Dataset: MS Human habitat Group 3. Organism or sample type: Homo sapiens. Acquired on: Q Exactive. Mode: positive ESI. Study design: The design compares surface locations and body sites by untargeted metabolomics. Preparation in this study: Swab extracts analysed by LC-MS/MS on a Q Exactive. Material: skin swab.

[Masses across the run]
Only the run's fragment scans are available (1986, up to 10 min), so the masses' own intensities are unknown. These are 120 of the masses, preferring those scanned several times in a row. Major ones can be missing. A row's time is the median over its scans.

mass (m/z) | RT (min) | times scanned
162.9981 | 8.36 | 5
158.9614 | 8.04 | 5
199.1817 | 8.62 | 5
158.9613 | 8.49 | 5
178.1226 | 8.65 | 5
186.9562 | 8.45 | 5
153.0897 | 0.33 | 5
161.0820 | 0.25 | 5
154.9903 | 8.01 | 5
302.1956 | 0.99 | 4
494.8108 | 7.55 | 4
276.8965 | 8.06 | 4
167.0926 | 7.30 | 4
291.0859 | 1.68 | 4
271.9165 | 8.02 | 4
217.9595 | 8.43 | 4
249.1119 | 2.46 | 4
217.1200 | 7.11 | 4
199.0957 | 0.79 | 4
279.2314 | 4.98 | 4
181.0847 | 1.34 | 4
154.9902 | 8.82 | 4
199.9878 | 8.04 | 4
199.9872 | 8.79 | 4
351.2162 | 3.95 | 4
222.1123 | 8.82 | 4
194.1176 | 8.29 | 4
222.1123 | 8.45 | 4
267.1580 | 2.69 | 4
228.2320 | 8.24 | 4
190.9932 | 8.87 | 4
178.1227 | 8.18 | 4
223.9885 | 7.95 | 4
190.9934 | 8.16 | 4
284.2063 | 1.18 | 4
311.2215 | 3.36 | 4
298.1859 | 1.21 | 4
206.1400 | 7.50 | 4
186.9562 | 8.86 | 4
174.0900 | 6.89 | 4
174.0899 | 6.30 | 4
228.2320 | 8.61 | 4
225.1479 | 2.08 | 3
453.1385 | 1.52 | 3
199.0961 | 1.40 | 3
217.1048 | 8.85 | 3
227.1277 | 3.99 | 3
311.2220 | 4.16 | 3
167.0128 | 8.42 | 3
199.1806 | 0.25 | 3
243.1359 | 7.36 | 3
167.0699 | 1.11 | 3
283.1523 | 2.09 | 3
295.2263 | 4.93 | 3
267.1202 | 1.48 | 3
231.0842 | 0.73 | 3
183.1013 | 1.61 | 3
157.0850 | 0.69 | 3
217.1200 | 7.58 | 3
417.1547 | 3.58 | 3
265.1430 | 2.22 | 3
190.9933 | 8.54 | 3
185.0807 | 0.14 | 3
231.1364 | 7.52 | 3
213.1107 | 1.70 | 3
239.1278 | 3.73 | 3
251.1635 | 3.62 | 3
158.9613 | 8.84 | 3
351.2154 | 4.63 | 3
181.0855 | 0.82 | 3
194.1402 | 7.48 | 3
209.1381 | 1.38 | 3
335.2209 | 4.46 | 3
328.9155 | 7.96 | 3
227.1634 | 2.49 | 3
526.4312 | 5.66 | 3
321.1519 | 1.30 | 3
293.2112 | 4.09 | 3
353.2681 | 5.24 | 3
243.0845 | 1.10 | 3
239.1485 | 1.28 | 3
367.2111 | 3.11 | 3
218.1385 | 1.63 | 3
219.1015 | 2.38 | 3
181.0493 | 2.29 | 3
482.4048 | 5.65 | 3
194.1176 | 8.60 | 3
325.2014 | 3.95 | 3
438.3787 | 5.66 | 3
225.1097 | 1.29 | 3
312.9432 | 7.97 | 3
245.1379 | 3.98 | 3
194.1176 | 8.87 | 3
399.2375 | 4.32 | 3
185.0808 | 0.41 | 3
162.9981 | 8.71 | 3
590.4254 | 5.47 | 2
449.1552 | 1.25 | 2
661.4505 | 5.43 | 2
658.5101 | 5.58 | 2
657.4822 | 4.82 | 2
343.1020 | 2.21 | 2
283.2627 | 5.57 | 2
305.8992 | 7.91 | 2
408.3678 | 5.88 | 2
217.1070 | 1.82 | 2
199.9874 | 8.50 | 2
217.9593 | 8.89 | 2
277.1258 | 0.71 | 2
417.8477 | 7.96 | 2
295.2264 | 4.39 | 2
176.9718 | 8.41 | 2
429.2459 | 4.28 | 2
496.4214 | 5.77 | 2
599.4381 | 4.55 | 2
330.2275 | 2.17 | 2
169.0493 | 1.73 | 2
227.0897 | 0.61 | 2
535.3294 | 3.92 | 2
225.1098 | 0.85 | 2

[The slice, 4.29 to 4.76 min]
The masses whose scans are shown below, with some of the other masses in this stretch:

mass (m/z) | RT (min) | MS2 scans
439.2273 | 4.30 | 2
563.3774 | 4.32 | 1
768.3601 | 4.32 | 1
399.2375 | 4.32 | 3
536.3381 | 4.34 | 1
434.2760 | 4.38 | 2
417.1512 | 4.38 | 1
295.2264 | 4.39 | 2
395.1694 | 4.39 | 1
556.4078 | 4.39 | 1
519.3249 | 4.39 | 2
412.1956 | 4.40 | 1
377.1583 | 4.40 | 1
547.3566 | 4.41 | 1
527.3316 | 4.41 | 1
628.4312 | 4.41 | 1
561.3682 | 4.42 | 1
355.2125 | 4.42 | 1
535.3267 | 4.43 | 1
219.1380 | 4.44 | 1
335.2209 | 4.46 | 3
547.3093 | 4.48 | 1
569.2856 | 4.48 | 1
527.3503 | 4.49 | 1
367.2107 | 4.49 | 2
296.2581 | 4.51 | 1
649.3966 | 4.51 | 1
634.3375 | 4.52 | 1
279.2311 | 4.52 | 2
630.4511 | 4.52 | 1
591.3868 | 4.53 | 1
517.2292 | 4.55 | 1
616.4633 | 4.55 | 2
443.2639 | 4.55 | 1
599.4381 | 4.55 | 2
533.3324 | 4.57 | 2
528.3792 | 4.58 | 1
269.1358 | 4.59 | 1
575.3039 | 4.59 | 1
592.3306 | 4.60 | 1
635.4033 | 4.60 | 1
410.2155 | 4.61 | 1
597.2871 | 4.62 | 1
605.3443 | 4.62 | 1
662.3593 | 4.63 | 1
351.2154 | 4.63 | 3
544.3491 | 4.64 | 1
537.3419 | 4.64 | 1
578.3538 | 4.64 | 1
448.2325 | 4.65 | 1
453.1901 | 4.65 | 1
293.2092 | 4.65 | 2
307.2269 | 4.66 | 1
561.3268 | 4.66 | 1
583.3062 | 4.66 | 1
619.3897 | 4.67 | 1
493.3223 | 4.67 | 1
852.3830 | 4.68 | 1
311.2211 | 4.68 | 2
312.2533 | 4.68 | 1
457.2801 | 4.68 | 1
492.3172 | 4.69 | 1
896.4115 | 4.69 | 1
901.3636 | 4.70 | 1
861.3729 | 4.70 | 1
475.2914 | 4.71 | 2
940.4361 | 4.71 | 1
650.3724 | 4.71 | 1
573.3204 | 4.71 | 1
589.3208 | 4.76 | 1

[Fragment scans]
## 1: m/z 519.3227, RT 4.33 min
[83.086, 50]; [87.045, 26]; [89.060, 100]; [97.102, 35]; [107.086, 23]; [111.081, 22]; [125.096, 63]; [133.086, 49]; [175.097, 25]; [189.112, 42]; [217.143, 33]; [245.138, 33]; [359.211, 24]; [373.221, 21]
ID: Small ions: 125.096 C8H13O+, 111.081 C7H11O+, 107.086 C8H11+, 97.102 C7H13+, 89.060 C4H9O2+, 87.045 C4H7O2+, 83.086 C6H11+. Possible markers: 89.060 (polyethylene glycol unit). No confident formula. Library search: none.

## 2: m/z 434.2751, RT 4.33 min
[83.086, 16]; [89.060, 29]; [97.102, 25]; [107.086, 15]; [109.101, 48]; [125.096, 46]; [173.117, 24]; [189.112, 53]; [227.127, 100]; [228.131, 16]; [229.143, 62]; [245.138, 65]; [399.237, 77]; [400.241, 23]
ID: Likely formula C21H36O8 ([M+NH4]+, ion C21H40NO8+).
Peak formulas, by exact mass:
399.237 C21H35O7+ (H2O + NH3 lost)
245.138 C12H21O5+ (C9H19NO3 lost)
229.143 C12H21O4+
227.127 C12H19O4+
189.112 C9H17O4+
173.117 C9H17O3+
125.096 C8H13O+
109.101 C8H13+
107.086 C8H11+
97.102 C7H13+
89.060 C4H9O2+
83.086 C6H11+

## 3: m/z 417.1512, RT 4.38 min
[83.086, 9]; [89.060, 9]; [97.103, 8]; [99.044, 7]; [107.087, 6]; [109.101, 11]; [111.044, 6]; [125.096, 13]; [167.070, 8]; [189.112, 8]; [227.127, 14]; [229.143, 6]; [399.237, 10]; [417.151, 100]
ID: Likely formula C20H26O8 ([M+Na]+, ion C20H26NaO8+). Another ion of the same compound would help confirm this.
Peak formulas, by exact mass:
417.151 C20H26NaO8+ (precursor)
229.143 C12H21O4+ (C8H5NaO4 lost)
227.127 C12H19O4+ (C8H7NaO4 lost)
189.112 C9H17O4+
167.070 C9H11O3+
125.096 C8H13O+
111.044 C6H7O2+
109.101 C8H13+
99.044 C5H7O2+
89.060 C4H9O2+
83.086 C6H11+

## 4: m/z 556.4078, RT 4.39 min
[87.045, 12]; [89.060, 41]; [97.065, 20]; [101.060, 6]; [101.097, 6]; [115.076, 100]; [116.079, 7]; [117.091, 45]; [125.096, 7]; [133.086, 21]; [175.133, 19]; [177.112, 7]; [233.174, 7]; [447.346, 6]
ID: Likely formula C27H54O10 ([M+NH4]+, ion C27H58NO10+). A better scan would help confirm this.
Peak formulas, by exact mass:
233.174 C12H25O4+
177.112 C8H17O4+
175.133 C9H19O3+
125.096 C8H13O+
117.091 C6H13O2+
115.076 C6H11O2+
101.097 C6H13O+
101.060 C5H9O2+
97.065 C6H9O+
89.060 C4H9O2+
87.045 C4H7O2+

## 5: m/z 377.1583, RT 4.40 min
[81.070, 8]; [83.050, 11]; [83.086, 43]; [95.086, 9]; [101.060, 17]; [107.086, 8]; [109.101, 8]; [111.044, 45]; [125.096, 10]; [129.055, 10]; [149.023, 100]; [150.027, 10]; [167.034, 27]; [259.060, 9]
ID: Ion formula C20H25O7+; adduct and structure open. Another ion of the same compound would help confirm this.
Peak formulas, by exact mass:
259.060 C14H11O5+ (C6H14O2 lost)
167.034 C8H7O4+
149.023 C8H5O3+
129.055 C6H9O3+
125.096 C8H13O+
111.044 C6H7O2+
109.101 C8H13+
107.086 C8H11+
101.060 C5H9O2+
95.086 C7H11+
83.086 C6H11+
83.050 C5H7O+
81.070 C6H9+

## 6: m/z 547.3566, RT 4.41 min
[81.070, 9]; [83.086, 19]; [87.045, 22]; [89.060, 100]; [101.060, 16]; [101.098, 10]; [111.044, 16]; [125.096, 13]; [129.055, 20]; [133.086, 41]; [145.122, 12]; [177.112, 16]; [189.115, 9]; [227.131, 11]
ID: Small ions: 145.122 C8H17O2+, 129.055 C6H9O3+, 125.096 C8H13O+, 111.044 C6H7O2+, 101.060 C5H9O2+, 89.060 C4H9O2+, 87.045 C4H7O2+, 83.086 C6H11+, 81.070 C6H9+. Possible markers: 89.060 (polyethylene glycol unit). No confident formula. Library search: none.

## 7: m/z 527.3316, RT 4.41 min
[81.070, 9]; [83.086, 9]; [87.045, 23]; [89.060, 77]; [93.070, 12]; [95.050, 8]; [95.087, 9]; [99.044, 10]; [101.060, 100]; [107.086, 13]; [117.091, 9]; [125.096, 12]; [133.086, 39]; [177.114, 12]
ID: Likely formula C30H48O6 ([M+Na]+, ion C30H48NaO6+). A better scan would help confirm this.
Peak formulas, by exact mass:
125.096 C8H13O+
117.091 C6H13O2+
107.086 C8H11+
101.060 C5H9O2+
99.044 C5H7O2+
95.050 C6H7O+
93.070 C7H9+
87.045 C4H7O2+
83.086 C6H11+
81.070 C6H9+

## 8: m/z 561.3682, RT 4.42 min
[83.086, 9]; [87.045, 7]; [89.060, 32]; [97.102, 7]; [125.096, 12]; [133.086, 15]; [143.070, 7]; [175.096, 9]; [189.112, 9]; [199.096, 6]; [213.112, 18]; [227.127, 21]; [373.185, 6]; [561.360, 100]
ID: Small ions: 125.096 C8H13O+, 97.102 C7H13+, 89.060 C4H9O2+, 87.045 C4H7O2+, 83.086 C6H11+. Possible markers: 89.060 (polyethylene glycol unit). No confident formula. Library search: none.

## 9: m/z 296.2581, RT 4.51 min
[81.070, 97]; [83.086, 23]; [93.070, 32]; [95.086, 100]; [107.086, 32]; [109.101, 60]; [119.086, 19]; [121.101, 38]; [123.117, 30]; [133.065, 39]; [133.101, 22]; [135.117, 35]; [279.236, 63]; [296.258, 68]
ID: Ion formula C18H34NO2+; adduct and structure open.
Peak formulas, by exact mass:
296.258 C18H34NO2+ (precursor)
135.117 C10H15+ (C8H19NO2 lost)
133.065 C9H9O+
123.117 C9H15+ (C9H19NO2 lost)
121.101 C9H13+ (C9H21NO2 lost)
119.086 C9H11+
109.101 C8H13+ (C10H21NO2 lost)
107.086 C8H11+ (C10H23NO2 lost)
95.086 C7H11+
93.070 C7H9+
83.086 C6H11+
81.070 C6H9+

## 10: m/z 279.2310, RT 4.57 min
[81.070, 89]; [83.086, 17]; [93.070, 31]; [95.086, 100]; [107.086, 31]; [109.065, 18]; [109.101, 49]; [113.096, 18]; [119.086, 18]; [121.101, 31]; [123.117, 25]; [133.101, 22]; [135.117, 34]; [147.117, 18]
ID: Lipid FA 18:3 (C18H30O2, [M+H]+), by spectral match.
Peak formulas, by exact mass:
147.117 C11H15+ (C7H16O2 lost)
135.117 C10H15+ (C8H16O2 lost)
123.117 C9H15+ (C9H16O2 lost)
121.101 C9H13+ (C9H18O2 lost)
119.086 C9H11+ (C9H20O2 lost)
109.101 C8H13+ (C10H18O2 lost)
109.065 C7H9O+ (C11H22O lost)
107.086 C8H11+ (C10H20O2 lost)
95.086 C7H11+ (C11H20O2 lost)
93.070 C7H9+ (C11H22O2 lost)
83.086 C6H11+ (C12H20O2 lost)
81.070 C6H9+ (C12H22O2 lost)

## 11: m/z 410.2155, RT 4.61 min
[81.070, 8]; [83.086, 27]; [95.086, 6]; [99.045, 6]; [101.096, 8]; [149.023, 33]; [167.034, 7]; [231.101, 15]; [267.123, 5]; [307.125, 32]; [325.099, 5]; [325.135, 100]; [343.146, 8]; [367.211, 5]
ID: Reads as metal adduct ion.

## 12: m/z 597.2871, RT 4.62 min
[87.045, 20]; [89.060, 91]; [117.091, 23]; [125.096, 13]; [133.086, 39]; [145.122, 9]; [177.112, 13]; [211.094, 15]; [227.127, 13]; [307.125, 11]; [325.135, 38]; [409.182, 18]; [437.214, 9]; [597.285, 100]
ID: Best ion formula, uncertain: C28H46NaO12+.
Peak formulas, by exact mass:
597.285 C28H46NaO12+ (precursor)
437.214 C21H34NaO8+ (C7H12O4 lost)
409.182 C19H30NaO8+ (C9H16O4 lost)
227.127 C12H19O4+
211.094 C9H16NaO4+
177.112 C8H17O4+
145.122 C8H17O2+
125.096 C8H13O+
117.091 C6H13O2+
89.060 C4H9O2+
87.045 C4H7O2+

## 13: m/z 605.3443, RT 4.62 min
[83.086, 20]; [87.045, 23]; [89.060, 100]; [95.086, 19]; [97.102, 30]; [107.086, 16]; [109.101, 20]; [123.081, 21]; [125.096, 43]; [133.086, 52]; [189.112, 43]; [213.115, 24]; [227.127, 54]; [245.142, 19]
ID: Small ions: 125.096 C8H13O+, 123.081 C8H11O+, 109.101 C8H13+, 107.086 C8H11+, 97.102 C7H13+, 95.086 C7H11+, 89.060 C4H9O2+, 87.045 C4H7O2+, 83.086 C6H11+. Possible markers: 89.060 (polyethylene glycol unit). No confident formula. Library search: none.

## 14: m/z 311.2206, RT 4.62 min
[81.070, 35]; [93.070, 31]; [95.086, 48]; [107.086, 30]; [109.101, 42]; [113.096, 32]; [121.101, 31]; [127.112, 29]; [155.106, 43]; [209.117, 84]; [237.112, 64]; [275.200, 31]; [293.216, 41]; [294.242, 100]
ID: Ion formula C18H31O4+; adduct and structure open.
Peak formulas, by exact mass:
275.200 C18H27O2+ (2 H2O lost)
209.117 C12H17O3+ (C6H14O lost)
155.106 C9H15O2+ (C9H16O2 lost)
127.112 C8H15O+ (C10H16O3 lost)
121.101 C9H13+ (C9H18O4 lost)
113.096 C7H13O+ (C11H18O3 lost)
109.101 C8H13+
107.086 C8H11+
95.086 C7H11+
93.070 C7H9+
81.070 C6H9+

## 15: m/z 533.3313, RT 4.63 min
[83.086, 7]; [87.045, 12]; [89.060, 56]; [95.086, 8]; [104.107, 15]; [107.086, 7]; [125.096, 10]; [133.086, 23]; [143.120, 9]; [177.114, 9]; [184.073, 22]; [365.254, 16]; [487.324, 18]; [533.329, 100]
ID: Small ions: 125.096 C8H13O+, 107.086 C8H11+, 104.107 C5H14NO+, 95.086 C7H11+, 89.060 C4H9O2+, 87.045 C4H7O2+, 83.086 C6H11+. Possible markers: 104.107 (choline), 89.060 (polyethylene glycol unit). No confident formula. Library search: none.

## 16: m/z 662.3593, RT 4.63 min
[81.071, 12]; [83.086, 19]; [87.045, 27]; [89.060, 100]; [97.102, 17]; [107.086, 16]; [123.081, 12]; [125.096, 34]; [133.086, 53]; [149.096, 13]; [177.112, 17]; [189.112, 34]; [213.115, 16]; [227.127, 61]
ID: Small ions: 149.096 C10H13O+, 125.096 C8H13O+, 123.081 C8H11O+, 107.086 C8H11+, 97.102 C7H13+, 89.060 C4H9O2+, 87.045 C4H7O2+, 83.086 C6H11+, 81.071 C6H9+. Possible markers: 89.060 (polyethylene glycol unit). Candidate ion formulas, none certain: C28H56NO16+, score 0.47. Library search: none.

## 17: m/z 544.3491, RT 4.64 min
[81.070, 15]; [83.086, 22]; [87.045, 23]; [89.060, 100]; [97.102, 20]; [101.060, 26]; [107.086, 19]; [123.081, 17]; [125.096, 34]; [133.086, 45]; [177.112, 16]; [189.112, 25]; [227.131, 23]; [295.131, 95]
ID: Small ions: 125.096 C8H13O+, 123.081 C8H11O+, 107.086 C8H11+, 101.060 C5H9O2+, 97.102 C7H13+, 89.060 C4H9O2+, 87.045 C4H7O2+, 83.086 C6H11+, 81.070 C6H9+. Possible markers: 89.060 (polyethylene glycol unit). No confident formula. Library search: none.

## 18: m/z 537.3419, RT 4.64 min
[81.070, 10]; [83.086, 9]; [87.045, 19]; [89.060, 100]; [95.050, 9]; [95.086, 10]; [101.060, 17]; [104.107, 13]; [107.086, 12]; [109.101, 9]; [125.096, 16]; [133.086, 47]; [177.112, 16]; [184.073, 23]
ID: Small ions: 125.096 C8H13O+, 109.101 C8H13+, 107.086 C8H11+, 104.107 C5H14NO+, 101.060 C5H9O2+, 95.086 C7H11+, 95.050 C6H7O+, 89.060 C4H9O2+, 87.045 C4H7O2+, 83.086 C6H11+, 81.070 C6H9+. Possible markers: 89.060 (polyethylene glycol unit). No confident formula. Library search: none.

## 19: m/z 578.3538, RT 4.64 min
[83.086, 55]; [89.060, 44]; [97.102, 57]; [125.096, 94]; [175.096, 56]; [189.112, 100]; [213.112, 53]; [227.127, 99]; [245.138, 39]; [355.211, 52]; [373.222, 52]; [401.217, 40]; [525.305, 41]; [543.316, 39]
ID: Best ion formula, uncertain: C28H52NO11+.
Peak formulas, by exact mass:
543.316 C28H47O10+ (H2O + NH3 lost)
525.305 C28H45O9+ (2 H2O + NH3 lost)
401.217 C20H33O8+ (C8H19NO3 lost)
373.222 C19H33O7+
355.211 C19H31O6+
245.138 C12H21O5+
227.127 C12H19O4+
213.112 C11H17O4+
189.112 C9H17O4+
175.096 C8H15O4+
125.096 C8H13O+
97.102 C7H13+
89.060 C4H9O2+
83.086 C6H11+

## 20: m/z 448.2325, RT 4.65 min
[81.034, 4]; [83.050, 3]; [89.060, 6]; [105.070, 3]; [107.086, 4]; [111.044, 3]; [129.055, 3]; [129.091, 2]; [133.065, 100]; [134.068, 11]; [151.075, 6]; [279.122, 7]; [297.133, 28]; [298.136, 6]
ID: Likely formula C24H30O7 ([M+NH4]+, ion C24H34NO7+). Likely class: Benzene and substituted derivatives.
Peak formulas, by exact mass:
297.133 C15H21O6+ (C9H13NO lost)
279.122 C15H19O5+ (C9H15NO2 lost)
151.075 C9H11O2+
133.065 C9H9O+
107.086 C8H11+

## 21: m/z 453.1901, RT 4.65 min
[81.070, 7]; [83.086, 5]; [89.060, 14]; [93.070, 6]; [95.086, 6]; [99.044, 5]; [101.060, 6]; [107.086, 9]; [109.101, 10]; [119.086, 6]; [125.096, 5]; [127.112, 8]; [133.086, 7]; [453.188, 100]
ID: Candidate ion formulas, none certain: C26H29O7+, score 0.88. Under C26H29O7+: fragment formulas: 127.112 C8H15O+, 125.096 C8H13O+, 119.086 C9H11+, 109.101 C8H13+, 107.086 C8H11+, 101.060 C5H9O2+, 99.044 C5H7O2+, 95.086 C7H11+, 93.070 C7H9+, 83.086 C6H11+, 81.070 C6H9+. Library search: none. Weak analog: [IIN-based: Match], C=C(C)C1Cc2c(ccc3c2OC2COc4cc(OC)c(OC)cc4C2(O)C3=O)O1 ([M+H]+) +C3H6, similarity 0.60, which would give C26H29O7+.

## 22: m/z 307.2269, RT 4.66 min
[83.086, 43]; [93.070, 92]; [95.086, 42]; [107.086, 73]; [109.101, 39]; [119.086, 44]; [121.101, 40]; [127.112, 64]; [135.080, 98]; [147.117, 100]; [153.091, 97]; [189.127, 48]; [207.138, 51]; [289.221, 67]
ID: Likely formula C19H30O3 ([M+H]+, ion C19H31O3+).
Peak formulas, by exact mass:
207.138 C13H19O2+ (C6H12O lost)
189.127 C13H17O+ (C6H14O2 lost)
153.091 C9H13O2+ (C10H18O lost)
147.117 C11H15+ (C8H16O3 lost)
135.080 C9H11O+ (C10H20O2 lost)
127.112 C8H15O+ (C11H16O2 lost)
121.101 C9H13+ (C10H18O3 lost)
119.086 C9H11+ (C10H20O3 lost)
109.101 C8H13+ (C11H18O3 lost)
107.086 C8H11+
95.086 C7H11+
93.070 C7H9+
83.086 C6H11+

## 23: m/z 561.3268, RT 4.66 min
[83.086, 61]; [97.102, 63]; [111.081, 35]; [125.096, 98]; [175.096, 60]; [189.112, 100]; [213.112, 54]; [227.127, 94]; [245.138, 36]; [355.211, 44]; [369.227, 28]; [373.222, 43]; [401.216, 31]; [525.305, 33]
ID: Best ion formula, uncertain: C28H49O11+.
Peak formulas, by exact mass:
525.305 C28H45O9+ (2 H2O lost)
401.216 C20H33O8+ (C8H16O3 lost)
373.222 C19H33O7+ (C9H16O4 lost)
369.227 C20H33O6+ (C8H16O5 lost)
355.211 C19H31O6+
245.138 C12H21O5+
227.127 C12H19O4+
213.112 C11H17O4+
189.112 C9H17O4+
175.096 C8H15O4+
125.096 C8H13O+
111.081 C7H11O+
97.102 C7H13+
83.086 C6H11+

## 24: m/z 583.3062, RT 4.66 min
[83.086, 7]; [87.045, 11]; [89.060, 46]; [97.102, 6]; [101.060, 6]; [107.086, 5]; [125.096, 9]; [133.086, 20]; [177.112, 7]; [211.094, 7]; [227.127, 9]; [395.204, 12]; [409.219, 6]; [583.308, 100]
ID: Best ion formula, uncertain: C28H48NaO11+.
Peak formulas, by exact mass:
583.308 C28H48NaO11+ (precursor)
409.219 C20H34NaO7+ (C8H14O4 lost)
395.204 C19H32NaO7+ (C9H16O4 lost)
227.127 C12H19O4+
211.094 C9H16NaO4+
177.112 C8H17O4+
125.096 C8H13O+
107.086 C8H11+
101.060 C5H9O2+
97.102 C7H13+
89.060 C4H9O2+
87.045 C4H7O2+
83.086 C6H11+

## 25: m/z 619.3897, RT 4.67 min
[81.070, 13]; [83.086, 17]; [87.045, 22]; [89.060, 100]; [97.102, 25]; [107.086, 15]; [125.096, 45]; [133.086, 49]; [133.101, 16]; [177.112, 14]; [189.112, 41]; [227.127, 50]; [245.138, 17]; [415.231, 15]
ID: Small ions: 125.096 C8H13O+, 107.086 C8H11+, 97.102 C7H13+, 89.060 C4H9O2+, 87.045 C4H7O2+, 83.086 C6H11+, 81.070 C6H9+. Possible markers: 89.060 (polyethylene glycol unit). No confident formula. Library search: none.

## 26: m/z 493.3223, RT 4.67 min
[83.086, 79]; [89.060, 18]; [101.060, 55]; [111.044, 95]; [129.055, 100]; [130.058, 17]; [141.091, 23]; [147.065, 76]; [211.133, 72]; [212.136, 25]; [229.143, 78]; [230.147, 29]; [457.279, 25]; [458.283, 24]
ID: Small ions: 129.055 C6H9O3+, 111.044 C6H7O2+, 101.060 C5H9O2+, 89.060 C4H9O2+, 83.086 C6H11+. Possible markers: 89.060 (polyethylene glycol unit). No confident formula. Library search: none.

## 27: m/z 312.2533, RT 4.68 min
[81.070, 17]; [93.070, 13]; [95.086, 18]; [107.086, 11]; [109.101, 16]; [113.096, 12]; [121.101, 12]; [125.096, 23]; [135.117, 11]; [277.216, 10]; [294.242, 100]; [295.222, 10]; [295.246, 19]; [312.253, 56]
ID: Ion formula C18H34NO3+; adduct and structure open.
Peak formulas, by exact mass:
312.253 C18H34NO3+ (precursor)
294.242 C18H32NO2+ (H2O lost)
277.216 C18H29O2+ (H2O + NH3 lost)
135.117 C10H15+ (C8H19NO3 lost)
125.096 C8H13O+ (C10H21NO2 lost)
121.101 C9H13+ (C9H21NO3 lost)
113.096 C7H13O+ (C11H21NO2 lost)
109.101 C8H13+
107.086 C8H11+
95.086 C7H11+
93.070 C7H9+
81.070 C6H9+

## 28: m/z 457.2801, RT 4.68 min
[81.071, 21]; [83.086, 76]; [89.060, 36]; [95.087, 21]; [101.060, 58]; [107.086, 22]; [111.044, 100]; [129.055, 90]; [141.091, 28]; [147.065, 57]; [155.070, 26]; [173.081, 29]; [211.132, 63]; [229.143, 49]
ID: Best ion formula, uncertain: C24H41O8+. A better scan would help confirm this.
Peak formulas, by exact mass:
229.143 C12H21O4+
211.132 C12H19O3+
173.081 C8H13O4+
155.070 C8H11O3+
147.065 C6H11O4+
141.091 C8H13O2+
129.055 C6H9O3+
111.044 C6H7O2+
107.086 C8H11+
101.060 C5H9O2+
89.060 C4H9O2+
83.086 C6H11+

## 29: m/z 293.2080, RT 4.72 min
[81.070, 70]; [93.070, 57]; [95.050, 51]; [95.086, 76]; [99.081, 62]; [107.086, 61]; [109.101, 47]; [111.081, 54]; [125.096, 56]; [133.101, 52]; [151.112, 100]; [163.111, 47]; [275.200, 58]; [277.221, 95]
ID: Small ions: 125.096 C8H13O+, 111.081 C7H11O+, 109.101 C8H13+, 99.081 C6H11O+, 95.086 C7H11+, 93.070 C7H9+, 81.070 C6H9+. No confident formula. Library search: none.

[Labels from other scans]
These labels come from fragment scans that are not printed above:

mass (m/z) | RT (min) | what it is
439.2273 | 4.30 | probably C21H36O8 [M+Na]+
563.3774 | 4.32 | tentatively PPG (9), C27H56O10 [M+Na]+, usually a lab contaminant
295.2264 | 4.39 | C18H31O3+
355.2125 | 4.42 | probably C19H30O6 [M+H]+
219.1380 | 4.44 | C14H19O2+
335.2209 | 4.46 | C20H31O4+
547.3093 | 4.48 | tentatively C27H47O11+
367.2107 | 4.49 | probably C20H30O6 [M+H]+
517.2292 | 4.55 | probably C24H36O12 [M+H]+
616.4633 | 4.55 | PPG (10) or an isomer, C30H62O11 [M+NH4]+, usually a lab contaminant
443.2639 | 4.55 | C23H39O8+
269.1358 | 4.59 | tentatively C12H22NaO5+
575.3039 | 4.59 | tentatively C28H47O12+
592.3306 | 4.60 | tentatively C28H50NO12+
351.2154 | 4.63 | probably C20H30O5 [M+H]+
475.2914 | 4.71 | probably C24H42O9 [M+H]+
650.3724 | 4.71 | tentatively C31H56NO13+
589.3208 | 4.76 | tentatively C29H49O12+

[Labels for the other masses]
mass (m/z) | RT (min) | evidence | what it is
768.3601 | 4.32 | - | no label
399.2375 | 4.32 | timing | probably [M+H-H2O]+ of the molecule that gives 434.2760 (C21H36O8)
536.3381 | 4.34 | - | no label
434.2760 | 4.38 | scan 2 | probably C21H36O8 [M+NH4]+
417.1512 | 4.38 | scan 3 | probably C20H26O8 [M+Na]+
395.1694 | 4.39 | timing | probably [M+H]+ of the molecule that gives 417.1512 (C20H26O8)
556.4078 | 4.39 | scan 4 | probably C27H54O10 [M+NH4]+
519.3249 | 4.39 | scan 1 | no label
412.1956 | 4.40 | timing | probably [M+NH4]+ of the molecule that gives 417.1512 (C20H26O8)
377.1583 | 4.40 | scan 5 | probably C20H25O7+
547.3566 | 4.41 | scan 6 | no label
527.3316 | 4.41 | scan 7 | probably C30H48O6 [M+Na]+
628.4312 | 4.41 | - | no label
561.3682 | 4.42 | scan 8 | no label
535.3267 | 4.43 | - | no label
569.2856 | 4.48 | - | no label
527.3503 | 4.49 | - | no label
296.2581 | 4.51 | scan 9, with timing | probably [M+NH4]+ of the molecule that gives 279.2311 (putatively FA 18:3)
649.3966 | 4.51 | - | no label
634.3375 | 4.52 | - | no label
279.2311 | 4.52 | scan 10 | putatively FA 18:3, C18H30O2 [M+H]+
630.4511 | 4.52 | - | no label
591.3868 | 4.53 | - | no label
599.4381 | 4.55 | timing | probably [M+H]+ of the molecule that gives 616.4633 (PPG (10) or an isomer), usually a lab contaminant
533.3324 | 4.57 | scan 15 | no label
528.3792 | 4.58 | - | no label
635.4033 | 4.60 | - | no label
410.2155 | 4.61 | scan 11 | probably a metal adduct ion
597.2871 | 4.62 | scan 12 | tentatively C28H46NaO12+
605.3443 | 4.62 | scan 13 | no label
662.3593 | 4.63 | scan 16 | no label
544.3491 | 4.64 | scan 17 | no label
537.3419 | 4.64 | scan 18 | no label
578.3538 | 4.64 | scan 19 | tentatively C28H52NO11+
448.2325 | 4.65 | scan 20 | probably C24H30O7 [M+NH4]+
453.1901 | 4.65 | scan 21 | no label
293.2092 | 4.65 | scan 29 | no label
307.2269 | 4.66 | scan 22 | probably C19H30O3 [M+H]+
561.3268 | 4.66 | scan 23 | tentatively C28H49O11+
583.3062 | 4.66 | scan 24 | tentatively C28H48NaO11+
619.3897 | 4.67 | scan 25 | no label
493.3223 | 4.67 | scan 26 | no label
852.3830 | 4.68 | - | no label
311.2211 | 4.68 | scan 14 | C18H31O4+
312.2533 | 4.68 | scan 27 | C18H34NO3+
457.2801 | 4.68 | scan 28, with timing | probably [M+H-H2O]+ of the molecule that gives 475.2914 (C24H42O9)
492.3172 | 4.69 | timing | probably [M+NH4]+ of the molecule that gives 475.2914 (C24H42O9)
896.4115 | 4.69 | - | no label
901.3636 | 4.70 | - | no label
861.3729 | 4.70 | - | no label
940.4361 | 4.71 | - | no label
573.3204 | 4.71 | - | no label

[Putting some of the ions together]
- At 4.38 min, 2 masses probably come from one molecule, C21H36O8: 434.2760 [M+NH4]+ and 399.2375 [M+H-H2O]+.
- At 4.38 min, 3 masses probably come from one molecule, C20H26O8: 417.1512 [M+Na]+, 395.1694 [M+H]+ and 412.1956 [M+NH4]+.
- At 4.52 min, 2 masses probably come from one molecule, putatively FA 18:3 (C18H30O2): 279.2311 [M+H]+ and 296.2581 [M+NH4]+.
- At 4.55 min, 2 masses probably come from one molecule, PPG (10) or an isomer (C30H62O11), usually a lab contaminant: 616.4633 [M+NH4]+ and 599.4381 [M+H]+.
- At 4.71 min, 3 masses probably come from one molecule, C24H42O9: 475.2914 [M+H]+, 492.3172 [M+NH4]+ and 457.2801 [M+H-H2O]+.